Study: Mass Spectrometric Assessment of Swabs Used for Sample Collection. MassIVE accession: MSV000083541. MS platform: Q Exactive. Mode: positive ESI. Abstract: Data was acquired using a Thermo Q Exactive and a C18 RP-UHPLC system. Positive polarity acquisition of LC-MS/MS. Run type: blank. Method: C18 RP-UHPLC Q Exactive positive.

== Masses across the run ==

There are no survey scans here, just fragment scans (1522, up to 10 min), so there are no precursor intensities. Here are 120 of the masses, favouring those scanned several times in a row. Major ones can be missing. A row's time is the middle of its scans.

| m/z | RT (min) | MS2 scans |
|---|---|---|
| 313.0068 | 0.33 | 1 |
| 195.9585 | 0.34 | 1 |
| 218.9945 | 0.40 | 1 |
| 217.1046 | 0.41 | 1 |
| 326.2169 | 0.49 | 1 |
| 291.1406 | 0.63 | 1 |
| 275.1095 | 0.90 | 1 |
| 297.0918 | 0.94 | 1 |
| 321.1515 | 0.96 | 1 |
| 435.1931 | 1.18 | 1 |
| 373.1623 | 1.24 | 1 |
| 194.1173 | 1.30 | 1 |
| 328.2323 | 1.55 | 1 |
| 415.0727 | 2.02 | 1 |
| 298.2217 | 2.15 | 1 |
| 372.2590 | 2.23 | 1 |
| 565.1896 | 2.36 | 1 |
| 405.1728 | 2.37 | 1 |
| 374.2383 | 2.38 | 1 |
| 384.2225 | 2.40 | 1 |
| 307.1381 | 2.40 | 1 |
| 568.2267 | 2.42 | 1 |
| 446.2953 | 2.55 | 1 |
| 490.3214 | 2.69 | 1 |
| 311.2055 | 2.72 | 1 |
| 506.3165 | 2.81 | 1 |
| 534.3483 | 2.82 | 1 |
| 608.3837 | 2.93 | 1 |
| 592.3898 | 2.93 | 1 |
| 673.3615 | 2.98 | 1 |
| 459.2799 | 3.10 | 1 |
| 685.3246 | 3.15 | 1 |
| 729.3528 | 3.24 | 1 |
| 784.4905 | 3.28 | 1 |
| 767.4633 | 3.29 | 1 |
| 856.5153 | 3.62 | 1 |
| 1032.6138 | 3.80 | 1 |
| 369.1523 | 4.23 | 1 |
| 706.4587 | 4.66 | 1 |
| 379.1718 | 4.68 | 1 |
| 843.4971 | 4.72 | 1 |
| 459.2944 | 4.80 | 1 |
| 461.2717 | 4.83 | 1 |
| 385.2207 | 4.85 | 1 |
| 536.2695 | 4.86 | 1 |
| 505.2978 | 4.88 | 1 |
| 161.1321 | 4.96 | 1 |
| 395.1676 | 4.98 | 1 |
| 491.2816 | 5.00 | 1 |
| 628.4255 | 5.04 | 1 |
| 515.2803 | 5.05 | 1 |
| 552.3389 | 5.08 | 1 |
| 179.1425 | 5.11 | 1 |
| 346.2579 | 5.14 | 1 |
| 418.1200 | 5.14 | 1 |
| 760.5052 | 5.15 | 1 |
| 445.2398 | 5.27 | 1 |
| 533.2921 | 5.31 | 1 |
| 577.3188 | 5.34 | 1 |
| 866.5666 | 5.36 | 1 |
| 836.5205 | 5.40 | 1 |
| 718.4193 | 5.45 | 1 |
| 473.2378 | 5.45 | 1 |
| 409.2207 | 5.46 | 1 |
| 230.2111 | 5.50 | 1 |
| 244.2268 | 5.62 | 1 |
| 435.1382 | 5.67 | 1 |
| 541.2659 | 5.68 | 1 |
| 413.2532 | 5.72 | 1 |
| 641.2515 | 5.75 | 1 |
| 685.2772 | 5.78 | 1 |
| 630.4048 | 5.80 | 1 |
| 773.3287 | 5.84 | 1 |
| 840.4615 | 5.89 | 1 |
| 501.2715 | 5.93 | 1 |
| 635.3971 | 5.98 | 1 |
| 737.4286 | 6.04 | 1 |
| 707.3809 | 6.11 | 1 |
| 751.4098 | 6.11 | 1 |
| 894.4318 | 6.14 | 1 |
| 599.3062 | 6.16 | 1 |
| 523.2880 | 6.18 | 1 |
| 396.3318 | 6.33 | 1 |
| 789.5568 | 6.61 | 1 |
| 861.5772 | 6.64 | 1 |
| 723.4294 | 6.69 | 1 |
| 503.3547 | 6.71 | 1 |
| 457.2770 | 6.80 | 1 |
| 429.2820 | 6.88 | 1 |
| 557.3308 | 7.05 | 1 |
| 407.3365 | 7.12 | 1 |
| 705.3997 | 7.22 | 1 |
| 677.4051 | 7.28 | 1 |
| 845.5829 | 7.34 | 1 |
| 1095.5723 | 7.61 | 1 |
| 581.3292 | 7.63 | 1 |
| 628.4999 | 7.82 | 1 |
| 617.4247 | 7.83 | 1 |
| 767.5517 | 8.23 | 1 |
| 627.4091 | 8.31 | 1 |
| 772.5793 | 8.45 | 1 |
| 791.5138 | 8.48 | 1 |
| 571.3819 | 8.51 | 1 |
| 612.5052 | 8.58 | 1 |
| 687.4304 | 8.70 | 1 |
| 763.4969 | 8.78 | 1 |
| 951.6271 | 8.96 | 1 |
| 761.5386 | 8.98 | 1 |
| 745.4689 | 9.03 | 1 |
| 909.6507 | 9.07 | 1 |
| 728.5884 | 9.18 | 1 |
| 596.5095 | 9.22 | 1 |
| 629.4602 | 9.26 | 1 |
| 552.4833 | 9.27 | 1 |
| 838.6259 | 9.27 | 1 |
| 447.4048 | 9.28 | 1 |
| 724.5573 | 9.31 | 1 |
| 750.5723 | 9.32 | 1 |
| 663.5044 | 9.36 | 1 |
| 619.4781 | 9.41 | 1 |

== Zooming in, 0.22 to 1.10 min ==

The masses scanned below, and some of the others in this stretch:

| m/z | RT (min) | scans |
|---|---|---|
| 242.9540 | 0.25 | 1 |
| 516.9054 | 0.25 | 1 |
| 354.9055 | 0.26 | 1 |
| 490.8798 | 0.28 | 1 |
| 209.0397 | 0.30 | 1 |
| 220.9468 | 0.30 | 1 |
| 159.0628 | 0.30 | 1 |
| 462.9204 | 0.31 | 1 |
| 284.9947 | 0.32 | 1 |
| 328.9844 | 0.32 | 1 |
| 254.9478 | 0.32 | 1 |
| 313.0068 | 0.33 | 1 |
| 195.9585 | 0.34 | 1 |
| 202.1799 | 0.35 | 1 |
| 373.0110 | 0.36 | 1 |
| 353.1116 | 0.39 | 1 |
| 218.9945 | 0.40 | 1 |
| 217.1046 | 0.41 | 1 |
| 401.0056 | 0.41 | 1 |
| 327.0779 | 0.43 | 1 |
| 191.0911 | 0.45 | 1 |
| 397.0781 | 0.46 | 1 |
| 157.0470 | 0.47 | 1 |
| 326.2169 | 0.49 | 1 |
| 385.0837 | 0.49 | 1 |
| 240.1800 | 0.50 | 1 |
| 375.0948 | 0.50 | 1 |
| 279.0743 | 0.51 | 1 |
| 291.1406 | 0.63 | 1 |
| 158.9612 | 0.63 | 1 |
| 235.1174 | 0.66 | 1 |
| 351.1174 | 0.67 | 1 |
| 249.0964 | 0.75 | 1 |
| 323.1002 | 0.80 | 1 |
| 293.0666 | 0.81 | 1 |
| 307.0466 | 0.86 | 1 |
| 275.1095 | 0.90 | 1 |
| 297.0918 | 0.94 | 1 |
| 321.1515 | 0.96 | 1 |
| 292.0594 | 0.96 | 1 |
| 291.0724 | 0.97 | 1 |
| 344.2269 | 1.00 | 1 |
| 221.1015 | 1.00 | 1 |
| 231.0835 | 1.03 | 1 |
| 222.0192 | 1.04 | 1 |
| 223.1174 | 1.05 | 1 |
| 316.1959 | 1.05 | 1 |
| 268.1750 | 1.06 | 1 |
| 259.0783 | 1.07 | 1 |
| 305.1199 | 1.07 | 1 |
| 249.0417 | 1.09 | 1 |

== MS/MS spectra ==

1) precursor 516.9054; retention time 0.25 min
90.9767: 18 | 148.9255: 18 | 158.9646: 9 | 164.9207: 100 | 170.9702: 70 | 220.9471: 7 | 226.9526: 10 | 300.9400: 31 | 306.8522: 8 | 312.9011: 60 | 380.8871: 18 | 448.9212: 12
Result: Reads as inorganic or metal-containing ion. Estimated probability 0.65.

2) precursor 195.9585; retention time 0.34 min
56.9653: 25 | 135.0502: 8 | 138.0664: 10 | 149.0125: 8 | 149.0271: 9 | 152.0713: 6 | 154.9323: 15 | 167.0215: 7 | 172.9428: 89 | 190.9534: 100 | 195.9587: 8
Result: Reads as inorganic or metal-containing ion. Estimated probability 0.80.

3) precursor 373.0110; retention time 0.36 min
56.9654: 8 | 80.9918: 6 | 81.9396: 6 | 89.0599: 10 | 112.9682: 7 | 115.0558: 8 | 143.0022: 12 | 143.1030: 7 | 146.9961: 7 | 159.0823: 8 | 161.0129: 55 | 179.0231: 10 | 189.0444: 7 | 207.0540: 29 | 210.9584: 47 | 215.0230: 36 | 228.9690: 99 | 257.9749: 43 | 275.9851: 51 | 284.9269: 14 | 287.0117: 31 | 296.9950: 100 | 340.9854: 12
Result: Neutral losses: CH4O to 340.9854, C3H2O3 to 287.0117, C6H10O5 to 210.9584. Fragments with one fitting formula: 89.0599 C4H9O2+.

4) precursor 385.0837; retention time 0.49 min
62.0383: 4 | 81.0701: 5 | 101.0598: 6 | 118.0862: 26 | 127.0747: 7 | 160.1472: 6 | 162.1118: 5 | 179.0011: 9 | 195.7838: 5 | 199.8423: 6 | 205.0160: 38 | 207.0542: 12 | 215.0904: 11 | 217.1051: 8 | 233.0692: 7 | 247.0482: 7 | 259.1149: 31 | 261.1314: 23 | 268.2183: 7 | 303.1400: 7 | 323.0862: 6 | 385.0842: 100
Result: Fragments with one fitting formula: 118.0862 C5H12NO2+, 101.0598 C5H9O2+, 81.0701 C6H9+.

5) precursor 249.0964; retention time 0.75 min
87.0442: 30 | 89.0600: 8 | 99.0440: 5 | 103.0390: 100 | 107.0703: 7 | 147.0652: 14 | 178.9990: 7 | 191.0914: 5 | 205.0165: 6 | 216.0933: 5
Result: C10H17O7+; most likely C10H16O7 as [M+H]+. No structure assigned. Estimated probability 0.87.
Chance of each structure for C10H16O7 [M+H]+:
1,4,7,10,13-pentaoxacyclopentadecane-2,6-dione, O=C1COCC(=O)OCCOCCOCCO1 19%
1,4,7,10,13-pentaoxacyclopentadecane-2,12-dione, O=C1COCCOCCOCC(=O)OCCO1 4%
O=C1COCCOCCOCCOC(=O)CO1 (in silico) 3%
O=C1COCCOCC(=O)OCCOCCO1 (in silico) 3%
other 71%

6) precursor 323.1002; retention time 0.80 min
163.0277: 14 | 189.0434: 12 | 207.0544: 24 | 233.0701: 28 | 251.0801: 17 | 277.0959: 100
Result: Reads as metal adduct ion. Estimated probability 0.51.

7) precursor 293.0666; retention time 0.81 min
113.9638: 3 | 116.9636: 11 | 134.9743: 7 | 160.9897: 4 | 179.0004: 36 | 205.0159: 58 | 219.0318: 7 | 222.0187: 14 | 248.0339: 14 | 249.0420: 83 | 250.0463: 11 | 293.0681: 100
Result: Reads as iron adduct ion (FeC8H19N3O5+). Estimated probability 0.72.

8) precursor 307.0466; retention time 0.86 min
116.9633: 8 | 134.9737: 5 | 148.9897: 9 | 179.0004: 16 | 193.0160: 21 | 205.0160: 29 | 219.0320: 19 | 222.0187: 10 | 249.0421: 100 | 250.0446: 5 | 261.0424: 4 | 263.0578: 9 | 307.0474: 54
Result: Tentative formulas, best first: C13H12N2O5P+, score 0.24.

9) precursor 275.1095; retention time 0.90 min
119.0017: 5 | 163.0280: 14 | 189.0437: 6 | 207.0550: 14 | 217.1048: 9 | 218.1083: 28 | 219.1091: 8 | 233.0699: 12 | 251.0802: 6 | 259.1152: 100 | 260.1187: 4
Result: Reads as metal adduct ion. Estimated probability 0.50.

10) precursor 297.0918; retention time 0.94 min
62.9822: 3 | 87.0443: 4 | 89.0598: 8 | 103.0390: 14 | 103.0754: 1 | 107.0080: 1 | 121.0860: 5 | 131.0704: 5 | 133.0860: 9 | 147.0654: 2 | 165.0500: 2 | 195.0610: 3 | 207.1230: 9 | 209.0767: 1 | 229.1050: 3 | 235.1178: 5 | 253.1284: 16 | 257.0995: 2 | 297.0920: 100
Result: Neutral losses: C5H8O4 to 165.0500. Fragments with one fitting formula: 131.0704 C6H11O3+, 103.0754 C5H11O2+, 103.0390 C4H7O3+, 89.0598 C4H9O2+, 87.0443 C4H7O2+. Commonly read as 89.0598 (polyethylene glycol unit), though other structures fit.

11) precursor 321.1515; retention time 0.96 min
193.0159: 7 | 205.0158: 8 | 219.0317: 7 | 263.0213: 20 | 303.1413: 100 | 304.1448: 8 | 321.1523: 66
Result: Best ion formula, uncertain: C12H26NaO8+. Estimated probability 0.59.

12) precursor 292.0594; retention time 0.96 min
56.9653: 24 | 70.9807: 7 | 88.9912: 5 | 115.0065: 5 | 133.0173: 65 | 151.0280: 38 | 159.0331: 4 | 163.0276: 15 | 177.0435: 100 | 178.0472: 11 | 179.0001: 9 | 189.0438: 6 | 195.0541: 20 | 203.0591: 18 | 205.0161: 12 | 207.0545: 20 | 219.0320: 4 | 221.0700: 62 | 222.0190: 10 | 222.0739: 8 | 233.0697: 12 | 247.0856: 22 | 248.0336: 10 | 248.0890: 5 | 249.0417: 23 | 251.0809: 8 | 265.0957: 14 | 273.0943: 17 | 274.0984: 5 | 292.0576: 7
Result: Reads as calcium adduct ion (CaC11H14N3O4+). Estimated probability 0.57.

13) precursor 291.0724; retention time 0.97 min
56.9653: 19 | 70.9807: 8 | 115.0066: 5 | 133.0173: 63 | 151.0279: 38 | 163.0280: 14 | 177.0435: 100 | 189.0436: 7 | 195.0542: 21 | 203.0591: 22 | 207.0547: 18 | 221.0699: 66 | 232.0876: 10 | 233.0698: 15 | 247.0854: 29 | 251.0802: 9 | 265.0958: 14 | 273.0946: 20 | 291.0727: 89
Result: Reads as calcium adduct ion (CaC8H20O7Na+). Estimated probability 0.58.

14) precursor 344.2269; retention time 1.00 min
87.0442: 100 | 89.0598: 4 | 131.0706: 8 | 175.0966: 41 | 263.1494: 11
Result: [M+NH4]+ of C14H30O8; a weak lead is heptaethylene glycol, OCCOCCOCCOCCOCCOCCOCCO or something close to it. Estimated probability 0.67.
Chance of each structure for C14H30O8 [M+NH4]+:
heptaethylene glycol, OCCOCCOCCOCCOCCOCCOCCO 47%
other 53%

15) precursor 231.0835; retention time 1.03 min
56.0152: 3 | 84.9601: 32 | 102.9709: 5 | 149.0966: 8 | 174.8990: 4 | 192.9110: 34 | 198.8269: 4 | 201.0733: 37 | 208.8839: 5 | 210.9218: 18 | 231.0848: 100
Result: Neutral losses: CH2O to 201.0733.

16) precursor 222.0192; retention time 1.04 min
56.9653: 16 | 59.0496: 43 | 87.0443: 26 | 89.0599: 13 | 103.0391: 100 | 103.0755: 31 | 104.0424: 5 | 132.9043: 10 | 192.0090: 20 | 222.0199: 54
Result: Tentative formulas, best first: C5H13KNO4S+, score 0.08. Neutral losses: CH2O to 192.0090. Fragments with one fitting formula: 103.0391 C4H7O3+, 87.0443 C4H7O2+, 59.0496 C3H7O+.

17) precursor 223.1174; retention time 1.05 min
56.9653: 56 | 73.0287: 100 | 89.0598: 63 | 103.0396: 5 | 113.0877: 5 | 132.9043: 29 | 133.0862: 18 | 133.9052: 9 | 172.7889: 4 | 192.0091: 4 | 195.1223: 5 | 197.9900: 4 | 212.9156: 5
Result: Tentatively 2-[2-[2-(2-hydroxyethoxy)ethoxy]ethoxy]ethyl formate, O=COCCOCCOCCOCCO (C9H18O6, [M+H]+). Estimated probability 0.60.
Chance of each structure for C9H18O6 [M+H]+:
2-[2-[2-(2-hydroxyethoxy)ethoxy]ethoxy]ethyl formate, O=COCCOCCOCCOCCO 60%
other 40%

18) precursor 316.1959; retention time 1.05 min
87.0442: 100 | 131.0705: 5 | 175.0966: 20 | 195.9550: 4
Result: Best ion formula, uncertain: C12H30NO8+. Estimated probability 0.66.

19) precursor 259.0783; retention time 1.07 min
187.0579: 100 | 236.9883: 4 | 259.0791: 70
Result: Best ion formula, uncertain: C9H16NaO7+. Another ion of the same compound would help confirm this. Estimated probability 0.57.

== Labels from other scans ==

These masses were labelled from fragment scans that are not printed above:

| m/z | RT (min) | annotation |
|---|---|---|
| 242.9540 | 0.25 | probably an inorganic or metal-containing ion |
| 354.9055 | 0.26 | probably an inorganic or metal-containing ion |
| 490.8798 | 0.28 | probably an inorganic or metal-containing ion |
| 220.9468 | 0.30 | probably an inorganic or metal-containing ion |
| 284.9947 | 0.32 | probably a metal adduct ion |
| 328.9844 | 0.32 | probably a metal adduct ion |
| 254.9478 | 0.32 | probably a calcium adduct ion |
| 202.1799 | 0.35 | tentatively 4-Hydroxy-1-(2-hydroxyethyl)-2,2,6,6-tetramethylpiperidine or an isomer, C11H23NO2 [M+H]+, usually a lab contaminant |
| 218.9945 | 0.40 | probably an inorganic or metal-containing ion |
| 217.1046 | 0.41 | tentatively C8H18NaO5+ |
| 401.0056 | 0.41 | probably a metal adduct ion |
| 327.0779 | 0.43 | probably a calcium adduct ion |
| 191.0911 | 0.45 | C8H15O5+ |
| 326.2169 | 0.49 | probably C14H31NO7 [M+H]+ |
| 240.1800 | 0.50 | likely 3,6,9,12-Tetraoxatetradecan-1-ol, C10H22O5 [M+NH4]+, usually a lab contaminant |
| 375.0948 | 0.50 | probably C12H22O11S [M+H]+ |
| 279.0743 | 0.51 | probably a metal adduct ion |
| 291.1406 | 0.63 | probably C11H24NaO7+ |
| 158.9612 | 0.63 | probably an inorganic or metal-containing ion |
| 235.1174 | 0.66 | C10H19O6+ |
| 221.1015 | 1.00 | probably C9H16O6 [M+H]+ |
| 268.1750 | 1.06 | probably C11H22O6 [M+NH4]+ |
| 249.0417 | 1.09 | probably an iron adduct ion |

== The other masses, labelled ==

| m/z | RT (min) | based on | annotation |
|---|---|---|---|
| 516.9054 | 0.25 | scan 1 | probably an inorganic or metal-containing ion |
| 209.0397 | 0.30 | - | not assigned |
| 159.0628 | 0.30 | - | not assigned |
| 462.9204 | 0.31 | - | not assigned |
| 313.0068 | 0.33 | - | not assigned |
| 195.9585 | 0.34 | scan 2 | probably an inorganic or metal-containing ion |
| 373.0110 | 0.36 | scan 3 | not assigned |
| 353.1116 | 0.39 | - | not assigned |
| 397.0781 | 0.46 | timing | probably [M+Na]+ of the molecule that gives 375.0948 (C12H22O11S) |
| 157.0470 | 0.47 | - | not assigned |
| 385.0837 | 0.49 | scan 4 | not assigned |
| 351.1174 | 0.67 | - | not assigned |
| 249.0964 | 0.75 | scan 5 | probably C10H16O7 [M+H]+ |
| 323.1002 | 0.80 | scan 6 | probably a metal adduct ion |
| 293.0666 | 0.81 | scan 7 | probably an iron adduct ion |
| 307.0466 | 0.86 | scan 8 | not assigned |
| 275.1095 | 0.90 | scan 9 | probably a metal adduct ion |
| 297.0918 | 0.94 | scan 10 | not assigned |
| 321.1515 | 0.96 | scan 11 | tentatively C12H26NaO8+ |
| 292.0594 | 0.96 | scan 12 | probably a calcium adduct ion |
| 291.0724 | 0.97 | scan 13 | probably a calcium adduct ion |
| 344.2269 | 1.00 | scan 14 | tentatively heptaethylene glycol or an isomer, C14H30O8 [M+NH4]+, usually a lab contaminant |
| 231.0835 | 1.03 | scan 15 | not assigned |
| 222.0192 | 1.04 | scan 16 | not assigned |
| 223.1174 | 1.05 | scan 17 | tentatively 2-[2-[2-(2-hydroxyethoxy)ethoxy]ethoxy]ethyl formate, C9H18O6 [M+H]+, usually a lab contaminant |
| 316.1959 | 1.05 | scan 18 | tentatively C12H30NO8+ |
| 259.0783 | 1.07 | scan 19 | tentatively C9H16NaO7+ |
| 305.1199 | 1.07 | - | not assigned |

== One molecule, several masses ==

- At 0.50 min, 2 masses probably come from one molecule, C12H22O11S: 375.0948 [M+H]+ and 397.0781 [M+Na]+.